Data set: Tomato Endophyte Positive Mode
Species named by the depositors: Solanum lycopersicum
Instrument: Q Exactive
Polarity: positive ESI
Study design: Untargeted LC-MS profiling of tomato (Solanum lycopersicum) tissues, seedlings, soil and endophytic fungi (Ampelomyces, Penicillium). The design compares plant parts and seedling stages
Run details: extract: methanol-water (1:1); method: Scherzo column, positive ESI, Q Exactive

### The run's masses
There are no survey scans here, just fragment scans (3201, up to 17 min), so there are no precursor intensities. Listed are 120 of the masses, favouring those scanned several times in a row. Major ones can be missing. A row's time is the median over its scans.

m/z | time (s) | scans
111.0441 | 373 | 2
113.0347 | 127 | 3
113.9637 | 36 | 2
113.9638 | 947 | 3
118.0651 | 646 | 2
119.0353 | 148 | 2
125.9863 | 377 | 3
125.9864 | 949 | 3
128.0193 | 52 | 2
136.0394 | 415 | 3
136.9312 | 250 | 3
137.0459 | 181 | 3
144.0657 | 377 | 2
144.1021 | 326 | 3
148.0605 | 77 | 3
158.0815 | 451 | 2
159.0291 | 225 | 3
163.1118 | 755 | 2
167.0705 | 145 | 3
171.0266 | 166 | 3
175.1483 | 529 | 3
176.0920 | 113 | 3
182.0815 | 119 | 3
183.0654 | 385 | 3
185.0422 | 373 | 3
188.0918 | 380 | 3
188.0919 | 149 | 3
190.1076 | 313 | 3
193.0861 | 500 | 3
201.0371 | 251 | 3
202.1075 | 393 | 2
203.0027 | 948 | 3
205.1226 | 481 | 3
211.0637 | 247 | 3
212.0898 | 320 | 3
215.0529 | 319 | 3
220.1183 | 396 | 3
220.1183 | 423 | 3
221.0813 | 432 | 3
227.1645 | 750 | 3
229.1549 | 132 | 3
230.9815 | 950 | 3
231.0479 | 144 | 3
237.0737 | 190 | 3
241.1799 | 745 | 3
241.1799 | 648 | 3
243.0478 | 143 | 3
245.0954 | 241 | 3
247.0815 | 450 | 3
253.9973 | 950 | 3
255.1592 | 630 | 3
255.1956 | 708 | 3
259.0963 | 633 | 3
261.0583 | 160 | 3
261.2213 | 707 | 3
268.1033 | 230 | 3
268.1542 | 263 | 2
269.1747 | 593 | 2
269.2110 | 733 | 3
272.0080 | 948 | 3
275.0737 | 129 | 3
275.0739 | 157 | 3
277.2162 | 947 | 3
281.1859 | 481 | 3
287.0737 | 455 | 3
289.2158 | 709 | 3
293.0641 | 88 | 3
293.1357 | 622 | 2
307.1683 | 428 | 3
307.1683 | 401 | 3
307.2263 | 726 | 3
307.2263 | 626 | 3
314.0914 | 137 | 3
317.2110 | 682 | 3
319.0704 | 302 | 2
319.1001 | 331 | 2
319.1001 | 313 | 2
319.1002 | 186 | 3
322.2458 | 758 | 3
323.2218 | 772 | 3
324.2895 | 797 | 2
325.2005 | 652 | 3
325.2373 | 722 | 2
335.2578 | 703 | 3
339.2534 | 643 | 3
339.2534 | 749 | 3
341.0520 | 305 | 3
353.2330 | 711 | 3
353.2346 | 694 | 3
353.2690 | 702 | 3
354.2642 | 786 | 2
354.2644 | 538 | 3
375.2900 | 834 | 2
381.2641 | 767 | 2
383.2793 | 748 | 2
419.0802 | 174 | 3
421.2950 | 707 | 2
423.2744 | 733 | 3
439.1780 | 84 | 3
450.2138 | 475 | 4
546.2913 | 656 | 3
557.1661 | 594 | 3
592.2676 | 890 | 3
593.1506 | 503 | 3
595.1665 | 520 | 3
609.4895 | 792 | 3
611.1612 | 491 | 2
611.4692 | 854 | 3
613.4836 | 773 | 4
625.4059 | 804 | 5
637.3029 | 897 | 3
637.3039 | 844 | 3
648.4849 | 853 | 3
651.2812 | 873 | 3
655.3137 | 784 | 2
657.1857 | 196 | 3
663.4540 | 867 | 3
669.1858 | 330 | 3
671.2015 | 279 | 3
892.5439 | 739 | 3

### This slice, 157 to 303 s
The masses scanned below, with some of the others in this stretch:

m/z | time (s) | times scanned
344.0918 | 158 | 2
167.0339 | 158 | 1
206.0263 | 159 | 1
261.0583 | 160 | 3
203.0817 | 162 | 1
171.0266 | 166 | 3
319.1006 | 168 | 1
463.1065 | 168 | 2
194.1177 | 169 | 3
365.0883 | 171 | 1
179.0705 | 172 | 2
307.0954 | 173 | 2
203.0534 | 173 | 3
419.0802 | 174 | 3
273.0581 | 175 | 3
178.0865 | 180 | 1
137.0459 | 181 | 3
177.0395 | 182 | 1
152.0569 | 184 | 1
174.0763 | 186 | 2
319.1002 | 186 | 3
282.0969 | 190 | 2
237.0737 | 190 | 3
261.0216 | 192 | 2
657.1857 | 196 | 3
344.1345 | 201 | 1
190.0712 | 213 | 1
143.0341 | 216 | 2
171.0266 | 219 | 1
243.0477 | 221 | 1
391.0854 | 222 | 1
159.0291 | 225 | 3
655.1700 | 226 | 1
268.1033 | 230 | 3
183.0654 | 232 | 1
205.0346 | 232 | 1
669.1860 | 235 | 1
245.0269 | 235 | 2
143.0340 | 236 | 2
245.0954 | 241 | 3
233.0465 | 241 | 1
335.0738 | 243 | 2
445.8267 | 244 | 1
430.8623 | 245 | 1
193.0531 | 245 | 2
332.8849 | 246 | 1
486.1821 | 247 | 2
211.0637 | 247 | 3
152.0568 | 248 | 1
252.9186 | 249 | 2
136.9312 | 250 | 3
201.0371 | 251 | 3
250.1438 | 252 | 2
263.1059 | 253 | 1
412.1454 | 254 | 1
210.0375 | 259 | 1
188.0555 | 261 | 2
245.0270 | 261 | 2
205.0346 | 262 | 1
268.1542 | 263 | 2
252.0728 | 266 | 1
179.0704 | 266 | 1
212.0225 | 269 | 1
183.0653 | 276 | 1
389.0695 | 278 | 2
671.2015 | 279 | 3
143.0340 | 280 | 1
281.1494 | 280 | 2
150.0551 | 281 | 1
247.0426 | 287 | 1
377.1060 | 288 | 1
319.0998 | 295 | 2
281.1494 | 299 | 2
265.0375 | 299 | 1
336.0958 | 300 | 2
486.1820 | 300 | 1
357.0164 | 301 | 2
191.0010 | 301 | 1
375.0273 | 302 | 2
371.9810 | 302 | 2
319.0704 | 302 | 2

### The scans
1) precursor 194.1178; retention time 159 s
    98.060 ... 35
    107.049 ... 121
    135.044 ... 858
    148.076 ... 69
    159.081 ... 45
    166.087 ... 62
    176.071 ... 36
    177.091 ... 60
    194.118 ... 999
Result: The ion is C11H16NO2+. Confidence 1.00.
Peak formulas, by exact mass:
  194.118 = C11H16NO2+ precursor
  177.091 = C11H13O2+
  166.087 = C9H12NO2+
  159.081 = C11H11O+
  148.076 = C9H10NO+
  135.044 = C8H7O2+
  107.049 = C7H7O+
  98.060 = C5H8NO+

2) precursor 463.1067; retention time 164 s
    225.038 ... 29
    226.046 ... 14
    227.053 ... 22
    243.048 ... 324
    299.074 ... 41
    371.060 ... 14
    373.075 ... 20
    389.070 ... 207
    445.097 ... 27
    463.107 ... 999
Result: Best ion formula, uncertain: C16H24NaO14+. Confidence 0.81.
Peak formulas, by exact mass:
  463.107 = C16H24NaO14+ precursor
  445.097 = C16H22NaO13+
  389.070 = C13H18NaO12+
  299.074 = C11H16NaO8+
  243.048 = C8H12NaO7+
  227.053 = C8H12NaO6+
  225.038 = C8H10NaO6+

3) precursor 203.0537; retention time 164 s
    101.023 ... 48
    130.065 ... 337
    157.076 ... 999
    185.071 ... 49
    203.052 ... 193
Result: Best ion formula, uncertain: C6H12NaO6+. This scan alone may not settle the call. Much of the strong signal is not assigned to this ion.

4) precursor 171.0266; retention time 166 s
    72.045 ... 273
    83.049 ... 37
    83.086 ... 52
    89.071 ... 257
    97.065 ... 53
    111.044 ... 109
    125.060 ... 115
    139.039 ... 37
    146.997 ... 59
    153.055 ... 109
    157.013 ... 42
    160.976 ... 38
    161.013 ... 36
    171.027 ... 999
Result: Best ion formula, uncertain: C5H8NaO5+. This scan alone may not settle the call.

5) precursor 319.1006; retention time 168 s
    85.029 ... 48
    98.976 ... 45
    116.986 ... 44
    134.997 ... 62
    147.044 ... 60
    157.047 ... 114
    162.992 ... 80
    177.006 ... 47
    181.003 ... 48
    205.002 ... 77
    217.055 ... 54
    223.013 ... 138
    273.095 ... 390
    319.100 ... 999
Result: Best ion formula, uncertain: C11H20NaO9+. Confidence 0.57.
Peak formulas, by exact mass:
  319.100 = C11H20NaO9+ precursor
  273.095 = C10H18NaO7+
  217.055 = C5H13O9+
  157.047 = C5H10NaO4+
  147.044 = C9H7O2+
  85.029 = C4H5O2+

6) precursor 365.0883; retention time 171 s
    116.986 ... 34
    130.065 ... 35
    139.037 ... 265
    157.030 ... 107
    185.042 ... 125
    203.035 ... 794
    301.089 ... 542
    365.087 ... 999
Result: Ion C12H22NaO9S+, likely [M+Na]+ of C12H22O9S; structure open. Confidence 0.97. Class: Fatty Acyls.
Peak formulas, by exact mass:
  365.087 = C12H22NaO9S+ precursor
  301.089 = C11H18NaO8+
  203.035 = C6H12NaO4S+
  157.030 = C5H10NaO2S+
  139.037 = C5H8NaO3+
Structure candidates for C12H22O9S [M+Na]+, most likely first:
  C[S+]([O-])CCCC(OC1OC(CO)C(O)C(O)C1O)C(=O)O (in silico) 11%
  other 89%

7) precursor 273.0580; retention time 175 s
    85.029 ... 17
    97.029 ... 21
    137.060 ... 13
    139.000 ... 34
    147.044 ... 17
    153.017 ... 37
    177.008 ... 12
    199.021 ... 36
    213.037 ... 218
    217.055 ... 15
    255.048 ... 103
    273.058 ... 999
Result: Ion C9H14NaO8+, likely [M+Na]+ of C9H14O8; structure open. Confidence 0.89.
Peak formulas, by exact mass:
  273.058 = C9H14NaO8+ precursor
  255.048 = C9H12NaO7+
  213.037 = C7H10NaO6+
  199.021 = C6H8NaO6+
  153.017 = C5H6NaO4+
  147.044 = C9H7O2+
  139.000 = C4H4NaO4+
  137.060 = C8H9O2+
  97.029 = C5H5O2+
  85.029 = C4H5O2+

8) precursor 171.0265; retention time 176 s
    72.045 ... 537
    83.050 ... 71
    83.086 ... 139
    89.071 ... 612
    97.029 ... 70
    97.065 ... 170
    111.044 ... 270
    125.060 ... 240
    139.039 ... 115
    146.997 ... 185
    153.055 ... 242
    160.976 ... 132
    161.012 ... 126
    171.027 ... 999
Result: Best ion formula, uncertain: C5H8NaO5+. This scan alone may not settle the call. Much of the strong signal is not assigned to this ion.

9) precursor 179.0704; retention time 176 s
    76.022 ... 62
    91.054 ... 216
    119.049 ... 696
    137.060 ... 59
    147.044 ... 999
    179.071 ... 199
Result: The ion is C10H11O3+. Confidence 1.00.
Peak formulas, by exact mass:
  179.071 = C10H11O3+ precursor
  147.044 = C9H7O2+
  137.060 = C8H9O2+
  119.049 = C8H7O+
  91.054 = C7H7+

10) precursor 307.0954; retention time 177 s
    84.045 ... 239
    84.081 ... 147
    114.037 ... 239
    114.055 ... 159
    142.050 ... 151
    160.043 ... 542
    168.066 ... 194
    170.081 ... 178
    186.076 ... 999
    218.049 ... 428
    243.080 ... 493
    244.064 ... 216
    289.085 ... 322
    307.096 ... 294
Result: Best ion formula, uncertain: C11H19N2O6S+. Confidence 0.52.
Peak formulas, by exact mass:
  307.096 = C11H19N2O6S+ precursor
  289.085 = C11H17N2O5S+
  244.064 = C10H14NO4S+
  243.080 = C10H15N2O3S+
  218.049 = C8H12NO4S+
  186.076 = C8H12NO4+
  170.081 = C8H12NO3+
  168.066 = C8H10NO3+
  160.043 = C6H10NO2S+
  142.050 = C6H8NO3+
  114.055 = C5H8NO2+
  114.037 = C5H8NS+
  84.081 = C5H10N+
  84.045 = C4H6NO+

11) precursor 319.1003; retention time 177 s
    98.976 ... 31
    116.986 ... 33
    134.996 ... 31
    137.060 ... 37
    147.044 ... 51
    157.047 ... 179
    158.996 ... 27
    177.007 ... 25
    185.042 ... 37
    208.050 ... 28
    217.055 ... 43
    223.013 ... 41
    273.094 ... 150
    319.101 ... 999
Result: Ion C11H20NaO9+, likely [M+Na]+ of C11H20O9; structure open. Confidence 0.96.
Peak formulas, by exact mass:
  319.101 = C11H20NaO9+ precursor
  273.094 = C10H18NaO7+
  217.055 = C5H13O9+
  185.042 = C6H10NaO5+
  157.047 = C5H10NaO4+
  147.044 = C9H7O2+
  137.060 = C8H9O2+

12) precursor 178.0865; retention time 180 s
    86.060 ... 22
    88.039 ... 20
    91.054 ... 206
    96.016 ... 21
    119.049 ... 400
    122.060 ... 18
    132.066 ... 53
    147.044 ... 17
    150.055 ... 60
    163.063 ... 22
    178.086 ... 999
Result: The ion is C10H12NO2+. Confidence 1.00.
Peak formulas, by exact mass:
  178.086 = C10H12NO2+ precursor
  150.055 = C8H8NO2+
  147.044 = C9H7O2+
  122.060 = C7H8NO+
  119.049 = C8H7O+
  91.054 = C7H7+
  88.039 = C3H6NO2+
  86.060 = C4H8NO+

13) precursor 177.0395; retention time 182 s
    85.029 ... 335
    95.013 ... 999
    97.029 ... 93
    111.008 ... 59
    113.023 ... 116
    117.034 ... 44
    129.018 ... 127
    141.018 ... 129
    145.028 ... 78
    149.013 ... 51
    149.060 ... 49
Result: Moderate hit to Ascorbic acid, O=C1OC(C(O)CO)C(O)=C1O; C6H8O6 as [M+H]+. The formula is firmer than the structure. The spectrum does not separate it from OCC(O)c1oc(O)c(O)c1O. Class: Dihydrofurans.
Peak formulas, by exact mass:
  141.018 = C6H5O4+
  129.018 = C5H5O4+
  113.023 = C5H5O3+
  111.008 = C5H3O3+
  97.029 = C5H5O2+
  95.013 = C5H3O2+
  85.029 = C4H5O2+

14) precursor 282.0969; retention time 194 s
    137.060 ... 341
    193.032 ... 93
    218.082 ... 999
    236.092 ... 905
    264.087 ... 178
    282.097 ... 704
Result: Ion C13H16NO6+, likely [M+H]+ of C13H15NO6; structure open. Confidence 0.95.
Peak formulas, by exact mass:
  282.097 = C13H16NO6+ precursor
  264.087 = C13H14NO5+
  236.092 = C12H14NO4+
  218.082 = C12H12NO3+
  137.060 = C8H9O2+
Structure candidates for C13H15NO6 [M+H]+, most likely first:
  O=C(O)CCC(=NCCc1ccc(O)c(O)c1)C(=O)O (in silico) 9%
  O=C(O)C(Cc1ccc(O)c(O)c1)N1CC(O)CC1=O 8%
  O=C(CCC(=O)C(=O)O)NCCc1ccc(O)c(O)c1 (in silico) 4%
  C=CC1=C(C=CO)C(=O)N(C(CCC(=O)O)C(=O)O)C1 3%
  other 76%

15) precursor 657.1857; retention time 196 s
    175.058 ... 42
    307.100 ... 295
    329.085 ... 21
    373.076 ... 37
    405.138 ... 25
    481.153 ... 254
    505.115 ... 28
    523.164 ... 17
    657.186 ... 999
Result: Ion C23H38NaO20+, likely [M+Na]+ of C23H38O20; structure open. Confidence 0.94.
Peak formulas, by exact mass:
  657.186 = C23H38NaO20+ precursor
  505.115 = C18H26NaO15+
  481.153 = C17H30NaO14+
  373.076 = C13H18NaO11+
  329.085 = C12H18NaO9+
  307.100 = C10H20NaO9+
  175.058 = C5H12NaO5+

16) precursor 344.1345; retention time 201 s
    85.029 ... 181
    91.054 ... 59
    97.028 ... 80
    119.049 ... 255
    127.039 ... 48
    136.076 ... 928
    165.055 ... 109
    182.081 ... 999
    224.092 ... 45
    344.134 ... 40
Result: The ion is C15H22NO8+. Confidence 1.00. Class: Carboxylic acids and derivatives.
Peak formulas, by exact mass:
  344.134 = C15H22NO8+ precursor
  224.092 = C11H14NO4+
  182.081 = C9H12NO3+
  165.055 = C9H9O3+
  136.076 = C8H10NO+
  127.039 = C6H7O3+
  119.049 = C8H7O+
  97.028 = C5H5O2+
  91.054 = C7H7+
  85.029 = C4H5O2+

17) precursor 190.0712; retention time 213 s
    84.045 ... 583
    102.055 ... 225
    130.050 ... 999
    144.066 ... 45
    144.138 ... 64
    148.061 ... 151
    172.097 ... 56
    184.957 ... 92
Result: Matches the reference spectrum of N-acetyl-dl-glutamic acid. Formula C7H11NO5, ion [M+H]+, structure CC(=O)NC(CCC(=O)O)C(=O)O. Belongs to Carboxylic acids and derivatives.
Peak formulas, by exact mass:
  148.061 = C5H10NO4+
  144.066 = C6H10NO3+
  130.050 = C5H8NO3+
  102.055 = C4H8NO2+
  84.045 = C4H6NO+

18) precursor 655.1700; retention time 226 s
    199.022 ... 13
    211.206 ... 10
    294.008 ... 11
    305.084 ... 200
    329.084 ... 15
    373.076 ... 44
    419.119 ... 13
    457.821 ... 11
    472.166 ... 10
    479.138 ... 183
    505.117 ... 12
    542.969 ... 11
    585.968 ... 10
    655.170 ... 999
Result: Ion C23H36NaO20+, likely [M+Na]+ of C23H36O20; structure open. Confidence 0.95. Class: Organooxygen compounds.
Peak formulas, by exact mass:
  655.170 = C23H36NaO20+ precursor
  479.138 = C17H28NaO14+
  419.119 = C17H23O12+
  373.076 = C15H17O11+
  329.084 = C12H18NaO9+
  305.084 = C10H18NaO9+
  211.206 = C14H27O+
  199.022 = C6H8NaO6+

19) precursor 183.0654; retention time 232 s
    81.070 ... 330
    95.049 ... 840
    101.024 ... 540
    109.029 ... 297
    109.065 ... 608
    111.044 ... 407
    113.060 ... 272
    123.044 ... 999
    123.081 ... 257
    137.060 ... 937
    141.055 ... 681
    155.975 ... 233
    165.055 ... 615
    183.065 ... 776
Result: The ion is C9H11O4+. Confidence 0.99.
Peak formulas, by exact mass:
  183.065 = C9H11O4+ precursor
  165.055 = C9H9O3+
  141.055 = C7H9O3+
  137.060 = C8H9O2+
  123.044 = C7H7O2+
  113.060 = C6H9O2+
  111.044 = C6H7O2+
  109.065 = C7H9O+
  109.029 = C6H5O2+
  101.024 = C4H5O3+
  95.049 = C6H7O+
  81.070 = C6H9+

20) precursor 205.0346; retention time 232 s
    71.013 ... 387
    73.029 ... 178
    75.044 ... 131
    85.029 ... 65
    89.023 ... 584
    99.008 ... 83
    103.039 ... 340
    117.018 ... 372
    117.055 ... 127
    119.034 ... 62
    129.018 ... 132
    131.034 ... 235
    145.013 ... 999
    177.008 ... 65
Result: Best ion formula, uncertain: C7H9O7+. Confidence 0.81.
Peak formulas, by exact mass:
  145.013 = C5H5O5+
  131.034 = C5H7O4+
  129.018 = C5H5O4+
  119.034 = C4H7O4+
  117.055 = C5H9O3+
  117.018 = C4H5O4+
  103.039 = C4H7O3+
  99.008 = C4H3O3+
  89.023 = C3H5O3+
  85.029 = C4H5O2+
  75.044 = C3H7O2+
  73.029 = C3H5O2+
  71.013 = C3H3O2+

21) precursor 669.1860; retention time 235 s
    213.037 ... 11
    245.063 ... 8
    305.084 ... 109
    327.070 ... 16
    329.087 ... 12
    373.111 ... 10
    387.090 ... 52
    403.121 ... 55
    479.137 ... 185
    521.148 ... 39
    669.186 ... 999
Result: Ion C24H38NaO20+, likely [M+Na]+ of C24H38O20; structure open. Confidence 0.83. Class: Organooxygen compounds.
Peak formulas, by exact mass:
  669.186 = C24H38NaO20+ precursor
  521.148 = C19H30NaO15+
  479.137 = C17H28NaO14+
  403.121 = C15H24NaO11+
  387.090 = C14H20NaO11+
  373.111 = C14H22NaO10+
  329.087 = C14H17O9+
  305.084 = C10H18NaO9+
  245.063 = C8H14NaO7+
  213.037 = C7H10NaO6+

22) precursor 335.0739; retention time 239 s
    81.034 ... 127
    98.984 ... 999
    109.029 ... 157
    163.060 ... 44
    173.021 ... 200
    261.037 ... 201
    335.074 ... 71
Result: Ion C9H20O11P+, likely [M+H]+ of C9H19O11P; structure open. Confidence 1.00. Class: Glycerophospholipids.
Peak formulas, by exact mass:
  335.074 = C9H20O11P+ precursor
  261.037 = C6H14O9P+
  173.021 = C3H10O6P+
  163.060 = C6H11O5+
  109.029 = C6H5O2+
  98.984 = H4O4P+
  81.034 = C5H5O+
Structure candidates for C9H19O11P [M+H]+, most likely first:
  Glycerylphosphoinositol, O=P(O)(OCC(O)CO)OC1C(O)C(O)C(O)C(O)C1O 39%
  O=P(O)(OCC(O)CO)OC1OC(CO)C(O)C(O)C1O 4%
  O=P(O)(OC(CO)CO)OC1C(O)C(O)C(O)C(O)C1O (in silico) 3%
  other 54%

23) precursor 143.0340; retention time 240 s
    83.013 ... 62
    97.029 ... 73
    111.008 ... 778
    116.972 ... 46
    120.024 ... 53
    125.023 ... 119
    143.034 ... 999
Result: The ion is C6H7O4+. Confidence 1.00.
Peak formulas, by exact mass:
  143.034 = C6H7O4+ precursor
  125.023 = C6H5O3+
  111.008 = C5H3O3+
  97.029 = C5H5O2+
  83.013 = C4H3O2+

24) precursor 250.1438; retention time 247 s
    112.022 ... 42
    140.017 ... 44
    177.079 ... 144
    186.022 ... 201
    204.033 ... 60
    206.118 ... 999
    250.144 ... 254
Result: The ion is C14H20NO3+. Confidence 0.99.
Peak formulas, by exact mass:
  250.144 = C14H20NO3+ precursor
  206.118 = C12H16NO2+
  177.079 = C10H11NO2+•

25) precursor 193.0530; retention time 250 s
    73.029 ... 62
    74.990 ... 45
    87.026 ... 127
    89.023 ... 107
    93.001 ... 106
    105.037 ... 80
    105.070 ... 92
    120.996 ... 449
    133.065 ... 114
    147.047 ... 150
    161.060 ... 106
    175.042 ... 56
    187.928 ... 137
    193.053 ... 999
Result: The ion is C7H13O4S+. Another ion of the same compound would help confirm this. Confidence 0.92.
Peak formulas, by exact mass:
  193.053 = C7H13O4S+ precursor
  175.042 = C7H11O3S+
  147.047 = C6H11O2S+
  120.996 = C3H5O3S+
  105.037 = C4H9OS+
  93.001 = C2H5O2S+
  89.023 = C3H5O3+
  87.026 = C4H7S+
  74.990 = C2H3OS+
  73.029 = C3H5O2+

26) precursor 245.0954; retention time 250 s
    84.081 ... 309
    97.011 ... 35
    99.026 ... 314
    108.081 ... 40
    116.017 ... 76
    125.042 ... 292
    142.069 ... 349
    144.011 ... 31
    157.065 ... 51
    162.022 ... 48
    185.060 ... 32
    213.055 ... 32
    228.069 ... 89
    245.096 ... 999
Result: The ion is C10H17N2O3S+. Confidence 0.99. Class: Carboxylic acids and derivatives.
Peak formulas, by exact mass:
  245.096 = C10H17N2O3S+ precursor
  228.069 = C10H14NO3S+
  162.022 = C5H8NO3S+
  144.011 = C5H6NO2S+
  142.069 = C7H12NS+
  125.042 = C7H9S+
  116.017 = C4H6NOS+
  108.081 = C7H10N+
  99.026 = C5H7S+
  97.011 = C5H5S+
  84.081 = C5H10N+

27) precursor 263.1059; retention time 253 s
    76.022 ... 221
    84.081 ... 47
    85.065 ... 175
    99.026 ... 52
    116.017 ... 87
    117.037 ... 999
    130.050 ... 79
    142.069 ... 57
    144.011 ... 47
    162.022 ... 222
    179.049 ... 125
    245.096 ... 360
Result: Ion C10H19N2O4S+, likely [M+H]+ of C10H18N2O4S; structure open. Confidence 0.96. Class: Carboxylic acids and derivatives.
Peak formulas, by exact mass:
  245.096 = C10H17N2O3S+
  179.049 = C5H11N2O3S+
  162.022 = C5H8NO3S+
  144.011 = C5H6NO2S+
  142.069 = C7H12NS+
  130.050 = C5H8NO3+
  117.037 = C5H9OS+
  116.017 = C4H6NOS+
  99.026 = C5H7S+
  85.065 = C5H9O+
  84.081 = C5H10N+
  76.022 = C2H6NS+

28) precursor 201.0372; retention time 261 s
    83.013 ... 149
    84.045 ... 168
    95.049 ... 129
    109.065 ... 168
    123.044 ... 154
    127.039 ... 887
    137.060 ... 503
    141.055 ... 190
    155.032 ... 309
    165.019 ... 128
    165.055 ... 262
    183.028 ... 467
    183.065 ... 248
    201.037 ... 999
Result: Ion C6H10NaO6+, likely [M+Na]+ of C6H10O6; structure open. Confidence 0.96.
Peak formulas, by exact mass:
  201.037 = C6H10NaO6+ precursor
  183.028 = C6H8NaO5+
  155.032 = C5H8NaO4+
  127.039 = C6H7O3+
  83.013 = C4H3O2+
Structure candidates for C6H10O6 [M+Na]+, most likely first:
  Glucono-1,5-lactone, O=C1OC(CO)C(O)C(O)C1O 15%
  2-methyl-2,4-dihydroxyglutarate, CC(O)(CC(O)C(=O)O)C(=O)O 6%
  other 79%

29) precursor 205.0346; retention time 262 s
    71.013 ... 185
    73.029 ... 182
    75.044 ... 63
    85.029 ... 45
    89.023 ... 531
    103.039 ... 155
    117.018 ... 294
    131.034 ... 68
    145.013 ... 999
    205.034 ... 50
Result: Best ion formula, uncertain: C7H9O7+. Confidence 0.81.
Peak formulas, by exact mass:
  205.034 = C7H9O7+ precursor
  145.013 = C5H5O5+
  131.034 = C5H7O4+
  117.018 = C4H5O4+
  103.039 = C4H7O3+
  89.023 = C3H5O3+
  85.029 = C4H5O2+
  75.044 = C3H7O2+
  73.029 = C3H5O2+
  71.013 = C3H3O2+

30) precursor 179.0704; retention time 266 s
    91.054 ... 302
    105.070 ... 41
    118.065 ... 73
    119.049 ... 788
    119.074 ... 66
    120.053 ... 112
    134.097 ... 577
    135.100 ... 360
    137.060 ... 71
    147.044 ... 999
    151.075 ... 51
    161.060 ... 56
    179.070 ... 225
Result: [M+H]+ of C10H10O3; best candidate, uncertain: Methyl 4-hydroxycinnamate, COC(=O)C=Cc1ccc(O)cc1. Confidence 0.58. Class: Cinnamic acids and derivatives.
Peak formulas, by exact mass:
  179.070 = C10H11O3+ precursor
  161.060 = C10H9O2+
  151.075 = C9H11O2+
  147.044 = C9H7O2+
  137.060 = C8H9O2+
  119.049 = C8H7O+
  105.070 = C8H9+
  91.054 = C7H7+
Structure candidates for C10H10O3 [M+H]+, most likely first:
  Methyl 4-hydroxycinnamate, COC(=O)C=Cc1ccc(O)cc1 58%
  methyl 3-(oxepin-4-yl)prop-2-enoate, COC(=O)C=CC1=CC=COC=C1 11%
  methyl (2E,4E)-5-(furan-3-yl)penta-2,4-dienoate, COC(=O)C=CC=Cc1ccoc1 5%
  other 26%

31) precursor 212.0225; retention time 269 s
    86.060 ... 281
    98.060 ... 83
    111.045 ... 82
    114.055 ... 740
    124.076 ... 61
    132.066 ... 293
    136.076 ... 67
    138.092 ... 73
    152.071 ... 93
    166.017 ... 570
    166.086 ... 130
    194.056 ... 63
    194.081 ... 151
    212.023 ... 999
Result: Ion C5H10NO6S+, likely [M+H]+ of C5H9NO6S; structure open. Confidence 0.72. Class: Carboxylic acids and derivatives.
Peak formulas, by exact mass:
  212.023 = C5H10NO6S+ precursor
  166.017 = C4H8NO4S+
  132.066 = C5H10NO3+
  114.055 = C5H8NO2+
  98.060 = C5H8NO+
  86.060 = C4H8NO+

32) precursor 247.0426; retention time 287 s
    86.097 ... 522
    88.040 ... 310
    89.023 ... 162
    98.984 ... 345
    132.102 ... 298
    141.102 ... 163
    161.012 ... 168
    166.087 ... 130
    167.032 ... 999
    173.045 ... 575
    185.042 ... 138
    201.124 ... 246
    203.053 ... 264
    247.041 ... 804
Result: Precursor loses CO2 to 203.053. By mass alone: 89.023 C3H5O3+, 88.040 C3H6NO2+. No formula scored well. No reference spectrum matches.

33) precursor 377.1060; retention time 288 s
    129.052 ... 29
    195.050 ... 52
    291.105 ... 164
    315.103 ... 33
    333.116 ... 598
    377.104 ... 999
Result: Ion C13H22NaO11+, likely [M+Na]+ of C13H22O11; structure open. Confidence 0.95.
Peak formulas, by exact mass:
  377.104 = C13H22NaO11+ precursor
  333.116 = C12H22NaO9+
  291.105 = C10H20NaO8+
  195.050 = C6H11O7+
  129.052 = C4H10NaO3+

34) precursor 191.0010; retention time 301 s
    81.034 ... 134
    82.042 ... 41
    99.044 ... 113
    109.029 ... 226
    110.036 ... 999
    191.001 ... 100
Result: The ion is C6H7O5S+. May be an in-source fragment. Confidence 0.98.
Peak formulas, by exact mass:
  191.001 = C6H7O5S+ precursor
  110.036 = C6H6O2+•
  109.029 = C6H5O2+
  99.044 = C5H7O2+
  81.034 = C5H5O+

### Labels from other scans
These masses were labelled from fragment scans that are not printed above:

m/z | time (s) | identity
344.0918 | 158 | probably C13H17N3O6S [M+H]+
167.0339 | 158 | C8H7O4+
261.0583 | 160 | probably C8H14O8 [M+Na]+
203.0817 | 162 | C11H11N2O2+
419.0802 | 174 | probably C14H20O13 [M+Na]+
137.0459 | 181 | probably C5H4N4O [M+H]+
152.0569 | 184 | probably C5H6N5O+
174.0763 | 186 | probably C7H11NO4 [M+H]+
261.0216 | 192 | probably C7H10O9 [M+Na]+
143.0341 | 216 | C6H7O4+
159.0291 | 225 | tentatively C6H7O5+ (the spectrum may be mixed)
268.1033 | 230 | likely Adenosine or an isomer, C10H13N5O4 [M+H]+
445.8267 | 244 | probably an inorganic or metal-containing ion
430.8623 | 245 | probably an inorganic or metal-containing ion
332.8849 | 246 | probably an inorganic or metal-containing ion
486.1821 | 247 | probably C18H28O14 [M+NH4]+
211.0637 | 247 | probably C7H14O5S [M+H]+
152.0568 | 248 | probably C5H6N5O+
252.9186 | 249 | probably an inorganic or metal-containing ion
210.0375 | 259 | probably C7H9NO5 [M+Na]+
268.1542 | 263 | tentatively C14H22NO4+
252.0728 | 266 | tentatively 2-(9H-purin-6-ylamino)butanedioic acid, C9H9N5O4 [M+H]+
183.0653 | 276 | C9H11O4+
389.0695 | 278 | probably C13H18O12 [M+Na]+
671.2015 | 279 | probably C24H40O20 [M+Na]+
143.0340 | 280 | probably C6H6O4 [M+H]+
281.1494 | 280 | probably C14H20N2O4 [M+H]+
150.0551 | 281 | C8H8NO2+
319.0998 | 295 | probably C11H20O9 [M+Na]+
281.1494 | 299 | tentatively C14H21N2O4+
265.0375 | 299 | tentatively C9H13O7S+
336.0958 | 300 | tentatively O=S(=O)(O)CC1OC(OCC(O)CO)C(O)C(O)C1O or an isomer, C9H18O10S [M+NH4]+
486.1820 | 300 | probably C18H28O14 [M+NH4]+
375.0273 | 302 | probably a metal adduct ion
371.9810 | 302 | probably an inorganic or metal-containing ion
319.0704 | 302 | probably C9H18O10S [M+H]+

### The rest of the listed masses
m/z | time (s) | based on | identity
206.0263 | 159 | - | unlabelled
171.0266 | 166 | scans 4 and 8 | tentatively C5H8NaO5+
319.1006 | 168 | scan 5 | tentatively C11H20NaO9+
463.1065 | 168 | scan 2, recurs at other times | tentatively C16H24NaO14+ (perhaps background, or a peak's tail)
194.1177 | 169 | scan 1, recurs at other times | C11H16NO2+ (perhaps background, or a peak's tail)
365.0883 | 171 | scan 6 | probably C12H22O9S [M+Na]+
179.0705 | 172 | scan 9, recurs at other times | C10H11O3+ (perhaps background, or a peak's tail)
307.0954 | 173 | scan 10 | tentatively C11H19N2O6S+
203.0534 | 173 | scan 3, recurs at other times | tentatively C6H12NaO6+ (the spectrum may be mixed) (perhaps background, or a peak's tail)
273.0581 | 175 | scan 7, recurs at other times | probably C9H14O8 [M+Na]+ (perhaps background, or a peak's tail)
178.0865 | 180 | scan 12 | C10H12NO2+
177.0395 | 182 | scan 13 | tentatively Ascorbic acid or an isomer, C6H8O6 [M+H]+
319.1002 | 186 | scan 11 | probably C11H20O9 [M+Na]+
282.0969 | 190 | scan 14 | probably C13H15NO6 [M+H]+
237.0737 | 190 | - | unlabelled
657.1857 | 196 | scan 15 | probably C23H38O20 [M+Na]+
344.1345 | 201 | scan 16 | C15H22NO8+
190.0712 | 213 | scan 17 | putatively N-acetyl-dl-glutamic acid, C7H11NO5 [M+H]+
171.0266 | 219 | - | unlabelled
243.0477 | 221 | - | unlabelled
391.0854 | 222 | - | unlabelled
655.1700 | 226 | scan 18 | probably C23H36O20 [M+Na]+
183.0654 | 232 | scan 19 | C9H11O4+
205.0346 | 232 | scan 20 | tentatively C7H9O7+
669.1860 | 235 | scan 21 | probably C24H38O20 [M+Na]+
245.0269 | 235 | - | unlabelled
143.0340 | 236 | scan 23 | C6H7O4+
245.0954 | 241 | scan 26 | C10H17N2O3S+
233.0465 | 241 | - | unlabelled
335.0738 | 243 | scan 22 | probably C9H19O11P [M+H]+
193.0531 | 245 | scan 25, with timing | probably [M+H-H2O]+ of the molecule that gives 211.0637 (C7H14O5S)
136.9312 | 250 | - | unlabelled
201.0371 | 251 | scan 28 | probably C6H10O6 [M+Na]+
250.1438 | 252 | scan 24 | C14H20NO3+
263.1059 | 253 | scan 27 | probably C10H18N2O4S [M+H]+
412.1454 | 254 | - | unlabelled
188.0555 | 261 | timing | probably [M+H]+ of the molecule that gives 210.0375 (C7H9NO5)
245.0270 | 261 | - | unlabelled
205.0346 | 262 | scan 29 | tentatively C7H9O7+
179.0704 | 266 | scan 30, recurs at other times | tentatively Methyl 4-hydroxycinnamate, C10H10O3 [M+H]+ (perhaps background, or a peak's tail)
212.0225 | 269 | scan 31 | probably C5H9NO6S [M+H]+
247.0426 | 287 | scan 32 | unlabelled
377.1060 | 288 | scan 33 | probably C13H22O11 [M+Na]+
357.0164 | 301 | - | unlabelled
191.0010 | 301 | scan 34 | C6H7O5S+

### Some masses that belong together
- At 247 s, 2 masses probably come from one molecule, C7H14O5S: 211.0637 [M+H]+ and 193.0531 [M+H-H2O]+.
- At 259 s, 2 masses probably come from one molecule, C7H9NO5: 210.0375 [M+Na]+ and 188.0555 [M+H]+.